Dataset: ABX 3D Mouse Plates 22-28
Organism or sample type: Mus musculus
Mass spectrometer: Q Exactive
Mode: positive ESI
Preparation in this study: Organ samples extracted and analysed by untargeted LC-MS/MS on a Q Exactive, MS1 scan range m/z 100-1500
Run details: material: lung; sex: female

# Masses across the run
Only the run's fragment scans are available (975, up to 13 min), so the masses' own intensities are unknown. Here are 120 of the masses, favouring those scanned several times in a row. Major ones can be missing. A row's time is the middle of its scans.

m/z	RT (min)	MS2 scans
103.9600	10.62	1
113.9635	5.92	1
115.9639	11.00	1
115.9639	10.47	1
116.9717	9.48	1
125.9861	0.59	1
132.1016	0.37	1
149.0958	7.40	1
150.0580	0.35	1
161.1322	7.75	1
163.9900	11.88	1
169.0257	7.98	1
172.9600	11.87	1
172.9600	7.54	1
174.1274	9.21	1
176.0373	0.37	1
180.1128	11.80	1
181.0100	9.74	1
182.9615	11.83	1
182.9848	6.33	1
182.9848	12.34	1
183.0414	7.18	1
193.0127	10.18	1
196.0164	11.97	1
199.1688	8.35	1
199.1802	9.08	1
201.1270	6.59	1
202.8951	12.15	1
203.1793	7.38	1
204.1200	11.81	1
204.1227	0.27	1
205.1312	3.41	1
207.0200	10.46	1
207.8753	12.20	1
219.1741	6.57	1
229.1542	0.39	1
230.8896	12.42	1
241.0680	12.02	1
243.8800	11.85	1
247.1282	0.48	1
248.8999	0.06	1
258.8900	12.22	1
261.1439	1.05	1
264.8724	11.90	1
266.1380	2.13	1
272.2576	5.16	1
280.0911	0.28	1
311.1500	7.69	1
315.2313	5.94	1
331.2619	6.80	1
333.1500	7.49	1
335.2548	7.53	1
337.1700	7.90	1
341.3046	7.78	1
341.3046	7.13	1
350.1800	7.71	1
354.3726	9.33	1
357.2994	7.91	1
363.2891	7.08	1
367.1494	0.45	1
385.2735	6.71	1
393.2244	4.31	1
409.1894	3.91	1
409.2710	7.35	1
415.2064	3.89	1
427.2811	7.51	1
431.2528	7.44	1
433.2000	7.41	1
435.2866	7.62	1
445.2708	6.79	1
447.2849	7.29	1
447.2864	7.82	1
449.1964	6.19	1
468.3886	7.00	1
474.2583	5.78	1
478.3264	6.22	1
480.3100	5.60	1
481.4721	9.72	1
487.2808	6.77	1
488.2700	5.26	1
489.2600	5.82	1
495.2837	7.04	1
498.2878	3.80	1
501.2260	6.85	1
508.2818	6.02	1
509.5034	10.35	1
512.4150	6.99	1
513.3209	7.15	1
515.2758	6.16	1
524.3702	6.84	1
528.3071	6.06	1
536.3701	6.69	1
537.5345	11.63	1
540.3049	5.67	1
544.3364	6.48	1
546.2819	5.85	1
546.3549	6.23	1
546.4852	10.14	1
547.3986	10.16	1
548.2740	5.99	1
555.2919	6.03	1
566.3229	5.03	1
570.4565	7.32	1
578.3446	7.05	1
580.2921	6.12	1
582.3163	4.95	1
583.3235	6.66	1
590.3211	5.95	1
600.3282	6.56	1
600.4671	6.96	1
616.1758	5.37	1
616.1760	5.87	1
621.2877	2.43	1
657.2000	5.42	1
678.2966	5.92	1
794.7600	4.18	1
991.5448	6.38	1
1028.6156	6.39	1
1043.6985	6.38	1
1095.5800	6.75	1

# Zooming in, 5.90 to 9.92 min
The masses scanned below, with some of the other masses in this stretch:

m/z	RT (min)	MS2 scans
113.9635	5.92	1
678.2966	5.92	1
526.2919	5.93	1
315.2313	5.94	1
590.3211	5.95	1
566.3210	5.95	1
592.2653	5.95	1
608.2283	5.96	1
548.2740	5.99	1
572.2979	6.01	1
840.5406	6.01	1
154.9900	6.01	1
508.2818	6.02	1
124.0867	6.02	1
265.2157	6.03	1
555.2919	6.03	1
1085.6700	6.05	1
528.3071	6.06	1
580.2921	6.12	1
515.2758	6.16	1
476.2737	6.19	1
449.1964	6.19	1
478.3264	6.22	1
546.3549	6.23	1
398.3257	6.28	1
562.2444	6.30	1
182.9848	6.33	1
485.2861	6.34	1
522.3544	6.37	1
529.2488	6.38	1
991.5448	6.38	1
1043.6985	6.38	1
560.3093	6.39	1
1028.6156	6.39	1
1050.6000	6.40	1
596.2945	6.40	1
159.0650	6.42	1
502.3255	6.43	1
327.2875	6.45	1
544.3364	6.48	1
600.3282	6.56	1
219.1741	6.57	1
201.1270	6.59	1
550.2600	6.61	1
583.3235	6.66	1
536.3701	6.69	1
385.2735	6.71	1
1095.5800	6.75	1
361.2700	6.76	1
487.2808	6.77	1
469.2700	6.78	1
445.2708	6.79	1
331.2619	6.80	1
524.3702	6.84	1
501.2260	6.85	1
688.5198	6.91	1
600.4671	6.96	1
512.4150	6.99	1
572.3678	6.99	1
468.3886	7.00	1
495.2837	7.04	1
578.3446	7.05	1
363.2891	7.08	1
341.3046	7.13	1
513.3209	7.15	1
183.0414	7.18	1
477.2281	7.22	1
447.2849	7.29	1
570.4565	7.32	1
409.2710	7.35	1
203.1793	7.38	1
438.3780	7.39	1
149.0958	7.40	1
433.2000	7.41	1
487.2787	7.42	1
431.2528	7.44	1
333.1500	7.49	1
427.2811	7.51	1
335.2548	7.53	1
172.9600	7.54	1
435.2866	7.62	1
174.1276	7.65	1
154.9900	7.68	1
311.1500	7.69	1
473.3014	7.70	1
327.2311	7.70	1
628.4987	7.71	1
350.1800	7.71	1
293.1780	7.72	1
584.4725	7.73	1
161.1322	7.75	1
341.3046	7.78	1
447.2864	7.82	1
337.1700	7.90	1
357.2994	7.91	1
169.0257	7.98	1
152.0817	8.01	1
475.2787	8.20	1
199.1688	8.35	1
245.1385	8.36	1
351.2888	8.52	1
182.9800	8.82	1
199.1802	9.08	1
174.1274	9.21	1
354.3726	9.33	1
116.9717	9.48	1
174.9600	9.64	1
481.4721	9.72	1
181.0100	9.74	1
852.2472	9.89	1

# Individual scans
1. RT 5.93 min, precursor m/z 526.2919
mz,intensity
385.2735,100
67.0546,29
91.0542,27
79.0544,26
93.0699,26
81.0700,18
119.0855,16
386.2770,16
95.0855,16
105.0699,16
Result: Lipid: LPE 22:6 (C27H44NO7P, [M+H]+).
Peak formulas, by exact mass:
67.0546 C5H7+
79.0544 C6H7+
81.0700 C6H9+
91.0542 C7H7+
93.0699 C7H9+
95.0855 C7H11+
105.0699 C8H9+
119.0855 C9H11+
385.2735 C25H37O3+

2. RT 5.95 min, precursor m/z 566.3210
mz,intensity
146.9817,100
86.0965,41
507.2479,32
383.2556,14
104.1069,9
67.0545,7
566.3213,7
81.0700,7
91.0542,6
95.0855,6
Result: Likely formula C28H50NO7P ([M+Na]+, ion C28H50NNaO7P+). Estimated probability 0.98.
Peak formulas, by exact mass:
67.0545 C5H7+
81.0700 C6H9+
86.0965 C5H12N+
91.0542 C7H7+
95.0855 C7H11+
104.1069 C5H14NO+
146.9817 C2H5NaO4P+
507.2479 C25H41NaO7P+ (C3H9N lost)
566.3213 precursor

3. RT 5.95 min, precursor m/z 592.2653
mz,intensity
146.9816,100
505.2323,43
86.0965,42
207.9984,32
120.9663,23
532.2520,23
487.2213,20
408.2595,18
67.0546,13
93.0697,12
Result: Tentatively the lipid LPS 22:6 (C28H44NO9P, [M+Na]+). Estimated probability 0.58.
Peak formulas, by exact mass:
67.0546 C5H7+
86.0965 C5H12N+
93.0697 C7H9+
146.9816 C2H5NaO4P+
207.9984 C3H8NNaO6P+
487.2213 C25H37NaO6P+
505.2323 C25H39NaO7P+ (C3H5NO2 lost)

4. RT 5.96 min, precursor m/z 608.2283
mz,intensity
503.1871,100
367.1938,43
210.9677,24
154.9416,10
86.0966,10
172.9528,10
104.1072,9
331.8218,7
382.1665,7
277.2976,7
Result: Small ions: 104.1072 C5H14NO+, 86.0966 C5H12N+.

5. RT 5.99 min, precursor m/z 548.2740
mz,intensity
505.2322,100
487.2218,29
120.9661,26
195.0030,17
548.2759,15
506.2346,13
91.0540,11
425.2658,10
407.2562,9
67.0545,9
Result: Comes out with scan 1, and the two masses fit one molecule, C27H44NO7P, as [M+H]+ there and [M+Na]+ here. Probably LPE 22:6, C27H44NO7P, as [M+Na]+. Estimated probability 0.76.
Peak formulas, by exact mass:
67.0545 C5H7+
91.0540 C7H7+
195.0030 C3H9NaO6P+
487.2218 C25H37NaO6P+ (C2H7NO lost)
505.2322 C25H39NaO7P+ (C2H5N lost)
548.2759 precursor

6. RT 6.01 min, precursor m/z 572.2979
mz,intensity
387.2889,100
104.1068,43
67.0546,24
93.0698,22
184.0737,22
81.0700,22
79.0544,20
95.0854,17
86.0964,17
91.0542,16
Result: Tentatively the lipid LPS 22:5 (C28H46NO9P, [M+H]+). Estimated probability 0.63.
Peak formulas, by exact mass:
67.0546 C5H7+
79.0544 C6H7+
81.0700 C6H9+
86.0964 C5H12N+
91.0542 C7H7+
93.0698 C7H9+
95.0854 C7H11+
104.1068 C5H14NO+
184.0737 C5H15NO4P+
387.2889 C25H39O3+

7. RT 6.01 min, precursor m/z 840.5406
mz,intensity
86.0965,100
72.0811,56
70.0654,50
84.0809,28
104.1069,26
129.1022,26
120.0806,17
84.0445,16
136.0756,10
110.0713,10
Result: Small ions: 136.0756 C8H10NO+, 129.1022 C6H13N2O+, 120.0806 C8H10N+, 110.0713 C5H8N3+, 104.1069 C5H14NO+, 86.0965 C5H12N+, 84.0809 C5H10N+, 84.0445 C4H6NO+, 72.0811 C4H10N+, 70.0654 C4H8N+. Often a marker: 120.0806 (phenylalanine immonium), 104.1069 (choline), 86.0965 (leucine or isoleucine immonium); isomers are possible.

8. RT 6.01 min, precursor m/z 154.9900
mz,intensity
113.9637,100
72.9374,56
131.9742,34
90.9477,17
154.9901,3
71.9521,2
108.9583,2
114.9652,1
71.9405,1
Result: Likely inorganic or metal-containing ion. Estimated probability 0.80.

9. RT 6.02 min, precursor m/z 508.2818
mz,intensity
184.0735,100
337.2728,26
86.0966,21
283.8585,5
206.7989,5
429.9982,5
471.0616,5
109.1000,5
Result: Ion formula probably C27H43NO6P+. This ion alone may not settle the call. Estimated probability 0.82.
Peak formulas, by exact mass:
86.0966 C5H12N+
184.0735 C5H15NO4P+
337.2728 C21H37O3+

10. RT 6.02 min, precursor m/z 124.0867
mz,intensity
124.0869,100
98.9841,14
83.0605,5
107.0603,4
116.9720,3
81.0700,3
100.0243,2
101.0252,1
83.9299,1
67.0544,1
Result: Composition C6H10N3+; not identified further.

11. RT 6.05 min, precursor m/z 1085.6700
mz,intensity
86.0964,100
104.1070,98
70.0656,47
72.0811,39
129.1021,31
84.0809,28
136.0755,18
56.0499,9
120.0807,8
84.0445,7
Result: Small ions: 136.0755 C8H10NO+, 129.1021 C6H13N2O+, 120.0807 C8H10N+, 104.1070 C5H14NO+, 86.0964 C5H12N+, 84.0809 C5H10N+, 84.0445 C4H6NO+, 72.0811 C4H10N+, 70.0656 C4H8N+, 56.0499 C3H6N+. Often a marker: 136.0755 (tyrosine immonium), 104.1070 (choline), 86.0964 (leucine or isoleucine immonium); isomers are possible.

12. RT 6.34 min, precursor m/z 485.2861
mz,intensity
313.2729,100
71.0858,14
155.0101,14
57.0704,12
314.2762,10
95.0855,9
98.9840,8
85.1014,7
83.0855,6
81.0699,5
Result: Tentative: LPG 16:0 (C22H45O9P, [M+H]+). Compound class: lysophosphatidylglycerol.
Peak formulas, by exact mass:
155.0101 C3H8O5P+
313.2729 C19H37O3+

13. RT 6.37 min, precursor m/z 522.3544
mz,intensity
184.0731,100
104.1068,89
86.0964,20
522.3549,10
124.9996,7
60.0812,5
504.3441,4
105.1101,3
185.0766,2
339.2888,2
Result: LPC 18:1, C26H52NO7P, [M+H]+; lysophosphatidylcholine by its class-specific fragments.
Peak formulas, by exact mass:
60.0812 C3H10N+
86.0964 C5H12N+
104.1068 C5H14NO+
124.9996 C2H6O4P+
184.0731 C5H15NO4P+
504.3441 C26H51NO6P+ (H2O lost)
522.3549 precursor

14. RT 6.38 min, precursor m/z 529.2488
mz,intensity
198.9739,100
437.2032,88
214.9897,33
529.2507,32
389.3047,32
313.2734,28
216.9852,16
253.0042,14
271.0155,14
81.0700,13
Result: Appears at about the same time as scan 12, and together they fit one molecule, C22H45O9P, as [M+H]+ there and [M+2Na-H]+ here. Going by this scan only: Small ions: 81.0700 C6H9+.

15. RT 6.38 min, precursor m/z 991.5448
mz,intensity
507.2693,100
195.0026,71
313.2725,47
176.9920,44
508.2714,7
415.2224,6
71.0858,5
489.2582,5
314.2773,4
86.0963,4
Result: Comes out with scan 12, and the two masses fit one molecule, C22H45O9P, as [M+H]+ there and [2M+Na]+ here. The ion is then C44H90NaO18P2+.
Peak formulas, by exact mass:
71.0858 C5H11+
176.9920 C3H7NaO5P+
195.0026 C3H9NaO6P+
313.2725 C19H37O3+

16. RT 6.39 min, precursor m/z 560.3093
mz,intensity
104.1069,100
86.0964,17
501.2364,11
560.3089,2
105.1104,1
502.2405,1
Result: Elutes with scan 13, and together they fit one molecule, C26H52NO7P, as [M+H]+ there and [M+K]+ here. Probably LPC 18:1, C26H52NO7P, as [M+K]+. Estimated probability 0.89.
Peak formulas, by exact mass:
86.0964 C5H12N+
104.1069 C5H14NO+
501.2364 C23H43KO7P+ (C3H9N lost)
560.3089 precursor

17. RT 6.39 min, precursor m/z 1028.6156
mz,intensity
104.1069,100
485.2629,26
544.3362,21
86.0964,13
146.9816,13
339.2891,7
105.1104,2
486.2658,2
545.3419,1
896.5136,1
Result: Small ions: 104.1069 C5H14NO+, 86.0964 C5H12N+. Often a marker: 104.1069 (choline); isomers are possible.

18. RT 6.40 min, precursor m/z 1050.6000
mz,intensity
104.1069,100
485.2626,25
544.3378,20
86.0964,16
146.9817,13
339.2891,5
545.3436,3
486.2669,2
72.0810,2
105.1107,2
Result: Small ions: 104.1069 C5H14NO+, 86.0964 C5H12N+. Often a marker: 104.1069 (choline), 86.0964 (leucine or isoleucine immonium); isomers are possible.

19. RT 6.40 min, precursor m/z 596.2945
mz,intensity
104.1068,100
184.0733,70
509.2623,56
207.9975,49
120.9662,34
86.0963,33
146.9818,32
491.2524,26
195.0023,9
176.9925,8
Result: Tentatively the lipid LPS 22:4 (C28H48NO9P, [M+Na]+). This ion alone may not settle the call. Estimated probability 0.54.
Peak formulas, by exact mass:
86.0963 C5H12N+
104.1068 C5H14NO+
146.9818 C2H5NaO4P+
176.9925 C3H7NaO5P+
195.0023 C3H9NaO6P+
207.9975 C3H8NNaO6P+
491.2524 C25H41NaO6P+
509.2623 C25H43NaO7P+ (C3H5NO2 lost)

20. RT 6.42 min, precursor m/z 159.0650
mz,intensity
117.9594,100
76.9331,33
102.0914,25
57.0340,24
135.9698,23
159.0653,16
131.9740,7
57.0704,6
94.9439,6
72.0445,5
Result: Ion formula probably C7H11O4+. A better scan would help confirm this.

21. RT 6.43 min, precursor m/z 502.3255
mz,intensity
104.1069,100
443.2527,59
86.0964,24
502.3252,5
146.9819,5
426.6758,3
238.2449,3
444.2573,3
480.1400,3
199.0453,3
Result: Likely formula C24H50NO6P ([M+Na]+, ion C24H50NNaO6P+). Estimated probability 1.00.
Peak formulas, by exact mass:
86.0964 C5H12N+
104.1069 C5H14NO+
146.9819 C2H5NaO4P+
443.2527 C21H41NaO6P+ (C3H9N lost)
502.3252 precursor

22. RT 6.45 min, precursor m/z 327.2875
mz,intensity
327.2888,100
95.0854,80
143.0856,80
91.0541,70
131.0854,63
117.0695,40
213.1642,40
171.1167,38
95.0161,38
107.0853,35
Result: Small ions: 117.0695 C9H9+, 107.0853 C8H11+, 95.0854 C7H11+, 91.0541 C7H7+. Often a marker: 91.0541 (benzyl or tropylium); isomers are possible. Ranked ion formulas (unconfirmed): C20H39O3+, score 0.19.

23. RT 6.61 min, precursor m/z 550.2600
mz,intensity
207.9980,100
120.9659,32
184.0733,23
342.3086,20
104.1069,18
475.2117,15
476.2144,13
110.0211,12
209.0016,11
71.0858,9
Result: Ion formula probably C24H36N7O8+. The call may need more than this one scan. Estimated probability 0.59.
Chance of each structure for C24H35N7O8 [M+H]+:
NC(=O)CCC(N)C(=O)NC(CCC(N)=O)C(=O)NC(CCC(N)=O)C(=O)NC(Cc1ccccc1)C(=O)O (in silico): 12%
not listed: 88%
Peak formulas, by exact mass:
71.0858 C5H11+
104.1069 C5H14NO+
476.2144 C22H30N5O7+ (C2H6N2O lost)

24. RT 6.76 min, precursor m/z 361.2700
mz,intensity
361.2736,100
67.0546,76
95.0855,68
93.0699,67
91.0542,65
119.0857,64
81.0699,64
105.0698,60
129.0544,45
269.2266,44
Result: Small ions: 129.0544 C6H9O3+, 119.0857 C9H11+, 105.0698 C8H9+, 95.0855 C7H11+, 93.0699 C7H9+, 91.0542 C7H7+, 81.0699 C6H9+, 67.0546 C5H7+. Often a marker: 91.0542 (benzyl or tropylium); isomers are possible. Ranked ion formulas (unconfirmed): C21H38NaO3+, score 0.09.

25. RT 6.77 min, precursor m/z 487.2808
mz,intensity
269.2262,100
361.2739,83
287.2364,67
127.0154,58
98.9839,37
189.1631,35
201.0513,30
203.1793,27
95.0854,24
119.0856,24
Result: Likely formula C25H43O7P ([M+H]+, ion C25H44O7P+). Estimated probability 0.97. Likely class: Glycerophospholipids.
Chance of each structure for C25H43O7P [M+H]+:
CCCCCC=CCC=CCC=CCC=CCCCC(=O)OCC(O)COP(=O)(O)OCC (in silico): 17%
CCCCCC=CCC=CCC=CCC=CCCCC(=O)OC(CO)COP(=O)(O)OCC (in silico): 4%
not listed: 79%
Peak formulas, by exact mass:
95.0854 C7H11+
98.9839 H4O4P+
119.0856 C9H11+
127.0154 C2H8O4P+
189.1631 C14H21+
201.0513 C5H14O6P+
203.1793 C15H23+
269.2262 C20H29+
287.2364 C20H31O+
361.2739 C23H37O3+

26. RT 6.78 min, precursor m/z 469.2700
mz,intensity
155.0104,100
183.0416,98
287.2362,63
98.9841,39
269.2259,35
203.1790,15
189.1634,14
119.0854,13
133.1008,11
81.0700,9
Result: Comes out with scan 25, and together they fit one molecule, C25H43O7P, as [M+H]+ there and [M+H-H2O]+ here. That would make the ion C25H42O6P+.
Peak formulas, by exact mass:
81.0700 C6H9+
98.9841 H4O4P+
119.0854 C9H11+
133.1008 C10H13+
155.0104 C3H8O5P+
183.0416 C5H12O5P+
189.1634 C14H21+
203.1790 C15H23+
269.2259 C20H29+
287.2362 C20H31O+

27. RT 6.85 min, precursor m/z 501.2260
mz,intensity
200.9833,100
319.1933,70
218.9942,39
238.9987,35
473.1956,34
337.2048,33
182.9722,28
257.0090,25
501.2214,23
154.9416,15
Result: Neutral losses: C2H4 to 473.1956.

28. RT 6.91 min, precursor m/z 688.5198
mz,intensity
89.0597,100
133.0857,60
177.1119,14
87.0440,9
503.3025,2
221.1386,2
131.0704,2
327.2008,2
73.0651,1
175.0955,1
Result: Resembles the [M+NH4]+ spectrum of Polidocanol (CCCCCCCCCCCCOCCOCCOCCOCCOCCOCCOCCOCCOCCO, m/z 600.4681); the precursor differs by +C4H8O2. Formula C34H70O12, [M+NH4]+. The link is tentative.
Peak formulas, by exact mass:
73.0651 C4H9O+
87.0440 C4H7O2+
89.0597 C4H9O2+
131.0704 C6H11O3+
133.0857 C6H13O3+
175.0955 C8H15O4+
177.1119 C8H17O4+
221.1386 C10H21O5+
327.2008 C14H31O8+

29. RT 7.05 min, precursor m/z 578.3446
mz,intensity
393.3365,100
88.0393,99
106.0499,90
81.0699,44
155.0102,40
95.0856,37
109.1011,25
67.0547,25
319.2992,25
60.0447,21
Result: Tentatively the lipid LPS 22:2 (C28H52NO9P, [M+H]+). Estimated probability 0.69.
Peak formulas, by exact mass:
60.0447 C2H6NO+
67.0547 C5H7+
81.0699 C6H9+
88.0393 C3H6NO2+
95.0856 C7H11+
106.0499 C3H8NO3+
109.1011 C8H13+
155.0102 C3H8O5P+
319.2992 C22H39O+
393.3365 C25H45O3+

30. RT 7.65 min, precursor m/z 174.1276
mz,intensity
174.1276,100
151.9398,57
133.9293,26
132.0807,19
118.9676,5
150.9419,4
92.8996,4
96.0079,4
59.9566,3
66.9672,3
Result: Ion formula probably C12H16N+.

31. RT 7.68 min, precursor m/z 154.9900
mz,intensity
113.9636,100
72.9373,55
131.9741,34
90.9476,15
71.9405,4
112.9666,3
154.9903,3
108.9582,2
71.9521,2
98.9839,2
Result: Likely inorganic or metal-containing ion. Estimated probability 0.80.

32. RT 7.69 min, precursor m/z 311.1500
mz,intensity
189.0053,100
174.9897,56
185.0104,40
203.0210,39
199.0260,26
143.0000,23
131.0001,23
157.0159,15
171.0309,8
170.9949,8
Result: Unknown.

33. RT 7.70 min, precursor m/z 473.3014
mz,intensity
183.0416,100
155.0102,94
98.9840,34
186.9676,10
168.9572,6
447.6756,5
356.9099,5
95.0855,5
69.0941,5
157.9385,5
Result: Small ions: 95.0855 C7H11+. Ranked ion formulas (unconfirmed): C25H46O6P+, score 0.50.

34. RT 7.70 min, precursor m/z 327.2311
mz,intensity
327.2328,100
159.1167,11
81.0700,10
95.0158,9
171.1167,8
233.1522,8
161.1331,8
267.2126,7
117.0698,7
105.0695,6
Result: Ion formula probably C22H31O2+. Estimated probability 0.89.
Chance of each structure for C22H30O2 [M+H]+:
C#CC1(OC(C)=O)CCC2C3CCC4=CCCCC4C3CCC21C: 10%
CC=CC=C(C)C=CC=C(C)C=CC1=C(C)C(=O)C(O)CC1(C)C: 5%
CC(=O)OC1CCC2(C)C(=CCC3C2CCC24CC=C2CCC34)C1: 4%
not listed: 81%
Peak formulas, by exact mass:
81.0700 C6H9+
105.0695 C8H9+
117.0698 C9H9+
159.1167 C12H15+
161.1331 C12H17+
171.1167 C13H15+
327.2328 precursor

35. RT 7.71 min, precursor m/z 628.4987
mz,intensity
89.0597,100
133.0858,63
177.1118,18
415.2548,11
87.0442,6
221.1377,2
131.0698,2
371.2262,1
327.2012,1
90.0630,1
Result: Tentatively CCCCCCCCCCCCCCOCCOCCOCCOCCOCCOCCOCCOCCOCCO or a related isomer (C32H66O10, [M+NH4]+). Estimated probability 0.66.
Peak formulas, by exact mass:
87.0442 C4H7O2+
89.0597 C4H9O2+
133.0858 C6H13O3+
177.1118 C8H17O4+
415.2548 C18H39O10+

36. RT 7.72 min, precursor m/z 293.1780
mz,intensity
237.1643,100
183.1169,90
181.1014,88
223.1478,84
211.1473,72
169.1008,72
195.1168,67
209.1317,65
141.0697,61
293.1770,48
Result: Likely inorganic or metal-containing ion. A better scan would help confirm this. Estimated probability 0.78.

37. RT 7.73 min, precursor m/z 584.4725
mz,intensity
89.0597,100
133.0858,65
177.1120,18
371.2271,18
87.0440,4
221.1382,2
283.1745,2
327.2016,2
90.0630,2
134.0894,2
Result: Tentatively CCCCCCCCCCCCCCOCCOCCOCCOCCOCCOCCOCCOCCO or a related isomer (C30H62O9, [M+NH4]+). Estimated probability 0.60. Likely class: Organooxygen compounds.
Peak formulas, by exact mass:
87.0440 C4H7O2+
89.0597 C4H9O2+
133.0858 C6H13O3+
177.1120 C8H17O4+
371.2271 C16H35O9+

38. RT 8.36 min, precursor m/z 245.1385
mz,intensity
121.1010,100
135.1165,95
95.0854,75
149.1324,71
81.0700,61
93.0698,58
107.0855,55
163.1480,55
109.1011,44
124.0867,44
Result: Ion formula probably C12H21O5+. A better scan would help confirm this. Estimated probability 0.86.
Peak formulas, by exact mass:
81.0700 C6H9+
93.0698 C7H9+
95.0854 C7H11+
107.0855 C8H11+
109.1011 C8H13+
121.1010 C9H13+
135.1165 C10H15+
149.1324 C11H17+ (CH4O5 lost)

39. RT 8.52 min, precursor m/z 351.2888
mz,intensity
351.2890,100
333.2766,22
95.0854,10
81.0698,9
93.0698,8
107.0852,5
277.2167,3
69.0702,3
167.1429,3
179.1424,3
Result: Composition C22H39O3+; not identified further. Estimated probability 1.00.
Peak formulas, by exact mass:
69.0702 C5H9+
81.0698 C6H9+
93.0698 C7H9+
95.0854 C7H11+
107.0852 C8H11+
167.1429 C11H19O+
179.1424 C12H19O+
277.2167 C18H29O2+ (C4H10O lost)
351.2890 precursor

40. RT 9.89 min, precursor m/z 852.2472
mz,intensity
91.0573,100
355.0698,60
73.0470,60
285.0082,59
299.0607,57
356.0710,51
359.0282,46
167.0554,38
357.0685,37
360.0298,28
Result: Likely siloxane background ion. Estimated probability 0.95.

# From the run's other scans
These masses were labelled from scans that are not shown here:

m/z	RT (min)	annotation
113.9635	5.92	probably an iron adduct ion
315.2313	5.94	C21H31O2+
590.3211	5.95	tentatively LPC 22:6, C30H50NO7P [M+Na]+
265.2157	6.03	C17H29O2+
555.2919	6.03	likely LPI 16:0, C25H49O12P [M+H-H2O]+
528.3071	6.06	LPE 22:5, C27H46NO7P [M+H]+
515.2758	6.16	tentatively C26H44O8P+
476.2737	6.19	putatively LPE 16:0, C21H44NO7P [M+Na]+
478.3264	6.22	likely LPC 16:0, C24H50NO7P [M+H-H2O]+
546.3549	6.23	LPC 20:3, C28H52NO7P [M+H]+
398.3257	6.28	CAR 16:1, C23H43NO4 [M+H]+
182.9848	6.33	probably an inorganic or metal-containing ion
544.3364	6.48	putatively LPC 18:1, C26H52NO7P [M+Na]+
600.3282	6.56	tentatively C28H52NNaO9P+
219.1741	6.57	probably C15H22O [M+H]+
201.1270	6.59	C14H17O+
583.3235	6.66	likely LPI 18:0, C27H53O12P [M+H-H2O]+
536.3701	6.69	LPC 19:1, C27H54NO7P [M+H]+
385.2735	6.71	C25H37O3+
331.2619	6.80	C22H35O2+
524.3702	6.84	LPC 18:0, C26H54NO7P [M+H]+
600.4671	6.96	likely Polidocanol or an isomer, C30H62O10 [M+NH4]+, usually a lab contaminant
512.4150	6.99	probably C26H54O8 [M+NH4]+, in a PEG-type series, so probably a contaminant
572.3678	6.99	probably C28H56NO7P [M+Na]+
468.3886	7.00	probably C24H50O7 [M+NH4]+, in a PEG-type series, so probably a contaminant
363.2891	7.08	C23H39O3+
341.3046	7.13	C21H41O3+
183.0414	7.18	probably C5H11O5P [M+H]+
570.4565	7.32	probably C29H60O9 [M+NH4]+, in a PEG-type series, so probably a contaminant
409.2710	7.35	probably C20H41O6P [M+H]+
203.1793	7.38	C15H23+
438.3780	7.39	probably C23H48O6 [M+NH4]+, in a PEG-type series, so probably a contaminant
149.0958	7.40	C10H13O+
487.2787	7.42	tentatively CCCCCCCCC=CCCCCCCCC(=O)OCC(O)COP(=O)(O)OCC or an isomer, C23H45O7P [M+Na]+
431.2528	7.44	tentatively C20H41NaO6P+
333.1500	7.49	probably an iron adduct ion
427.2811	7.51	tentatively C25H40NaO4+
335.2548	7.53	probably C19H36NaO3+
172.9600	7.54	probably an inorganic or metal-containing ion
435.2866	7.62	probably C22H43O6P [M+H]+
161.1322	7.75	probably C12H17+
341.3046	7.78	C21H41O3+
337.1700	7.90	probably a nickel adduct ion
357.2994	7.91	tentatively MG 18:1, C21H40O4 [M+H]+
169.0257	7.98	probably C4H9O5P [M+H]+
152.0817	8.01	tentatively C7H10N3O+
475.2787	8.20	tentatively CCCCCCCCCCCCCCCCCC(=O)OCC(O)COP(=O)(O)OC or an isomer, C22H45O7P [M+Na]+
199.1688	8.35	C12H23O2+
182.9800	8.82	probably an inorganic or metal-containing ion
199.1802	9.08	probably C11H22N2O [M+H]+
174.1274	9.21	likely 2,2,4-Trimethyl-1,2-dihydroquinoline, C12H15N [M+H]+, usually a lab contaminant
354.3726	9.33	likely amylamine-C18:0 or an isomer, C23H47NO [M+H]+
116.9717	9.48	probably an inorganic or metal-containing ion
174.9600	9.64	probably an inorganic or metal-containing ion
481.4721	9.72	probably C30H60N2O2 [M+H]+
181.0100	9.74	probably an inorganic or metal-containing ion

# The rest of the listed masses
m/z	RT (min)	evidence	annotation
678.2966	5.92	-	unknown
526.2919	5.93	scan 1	LPE 22:6, C27H44NO7P [M+H]+
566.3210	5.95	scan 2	probably C28H50NO7P [M+Na]+
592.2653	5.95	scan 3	tentatively LPS 22:6, C28H44NO9P [M+Na]+
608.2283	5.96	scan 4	unknown
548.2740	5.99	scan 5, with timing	probably [M+Na]+ of the molecule that gives 526.2919 (LPE 22:6)
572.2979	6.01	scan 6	tentatively LPS 22:5, C28H46NO9P [M+H]+
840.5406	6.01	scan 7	unknown
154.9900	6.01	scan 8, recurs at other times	probably an inorganic or metal-containing ion (perhaps background, or a peak's tail)
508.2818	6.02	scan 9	tentatively C27H43NO6P+
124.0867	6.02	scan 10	probably C6H10N3+
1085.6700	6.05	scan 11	unknown
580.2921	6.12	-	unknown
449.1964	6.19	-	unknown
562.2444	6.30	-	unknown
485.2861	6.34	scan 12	tentatively LPG 16:0 or an isomer, C22H45O9P [M+H]+
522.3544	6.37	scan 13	LPC 18:1, C26H52NO7P [M+H]+
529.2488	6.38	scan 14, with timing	probably [M+2Na-H]+ of the molecule that gives 485.2861 (tentatively LPG 16:0 or an isomer)
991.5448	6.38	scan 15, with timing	probably [2M+Na]+ of the molecule that gives 485.2861 (tentatively LPG 16:0 or an isomer)
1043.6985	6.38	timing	probably [2M+H]+ of the molecule that gives 522.3544 (LPC 18:1)
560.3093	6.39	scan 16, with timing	probably [M+K]+ of the molecule that gives 522.3544 (LPC 18:1)
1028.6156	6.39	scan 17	unknown
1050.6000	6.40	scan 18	unknown
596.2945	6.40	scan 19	tentatively LPS 22:4, C28H48NO9P [M+Na]+
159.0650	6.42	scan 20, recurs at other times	tentatively C7H11O4+ (perhaps background, or a peak's tail)
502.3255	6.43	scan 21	probably C24H50NO6P [M+Na]+
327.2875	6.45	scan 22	unknown
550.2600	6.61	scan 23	tentatively C24H36N7O8+
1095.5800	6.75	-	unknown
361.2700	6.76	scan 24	unknown
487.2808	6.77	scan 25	probably C25H43O7P [M+H]+
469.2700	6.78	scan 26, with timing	probably [M+H-H2O]+ of the molecule that gives 487.2808 (C25H43O7P)
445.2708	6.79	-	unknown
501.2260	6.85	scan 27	unknown
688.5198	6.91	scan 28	probably C34H70O12 [M+NH4]+, in a PEG-type series, so probably a contaminant
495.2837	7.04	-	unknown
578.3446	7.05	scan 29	tentatively LPS 22:2, C28H52NO9P [M+H]+
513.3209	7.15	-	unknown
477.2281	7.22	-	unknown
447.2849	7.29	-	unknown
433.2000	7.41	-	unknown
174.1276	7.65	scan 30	tentatively C12H16N+
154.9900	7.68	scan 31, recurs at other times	probably an inorganic or metal-containing ion (perhaps background, or a peak's tail)
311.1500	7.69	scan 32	unknown
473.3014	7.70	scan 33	unknown
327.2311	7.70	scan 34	tentatively C22H31O2+
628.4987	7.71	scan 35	tentatively CCCCCCCCCCCCCCOCCOCCOCCOCCOCCOCCOCCOCCOCCO or an isomer, C32H66O10 [M+NH4]+, usually a lab contaminant
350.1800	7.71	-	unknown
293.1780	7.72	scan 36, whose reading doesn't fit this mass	unknown
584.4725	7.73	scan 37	tentatively CCCCCCCCCCCCCCOCCOCCOCCOCCOCCOCCOCCOCCO or an isomer, C30H62O9 [M+NH4]+, usually a lab contaminant
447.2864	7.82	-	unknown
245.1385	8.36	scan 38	tentatively C12H21O5+
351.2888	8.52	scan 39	C22H39O3+
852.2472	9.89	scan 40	probably a siloxane background ion

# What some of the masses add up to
- At 5.93 min, 2 masses probably come from one molecule, LPE 22:6 (C27H44NO7P): 526.2919 [M+H]+ and 548.2740 [M+Na]+.
- At 6.34 min, 3 masses probably come from one molecule, tentatively LPG 16:0 or an isomer (C22H45O9P): 485.2861 [M+H]+, 529.2488 [M+2Na-H]+ and 991.5448 [2M+Na]+.
- At 6.37 min, 3 masses probably come from one molecule, LPC 18:1 (C26H52NO7P): 522.3544 [M+H]+, 560.3093 [M+K]+ and 1043.6985 [2M+H]+.
- At 6.77 min, 2 masses probably come from one molecule, C25H43O7P: 487.2808 [M+H]+ and 469.2700 [M+H-H2O]+.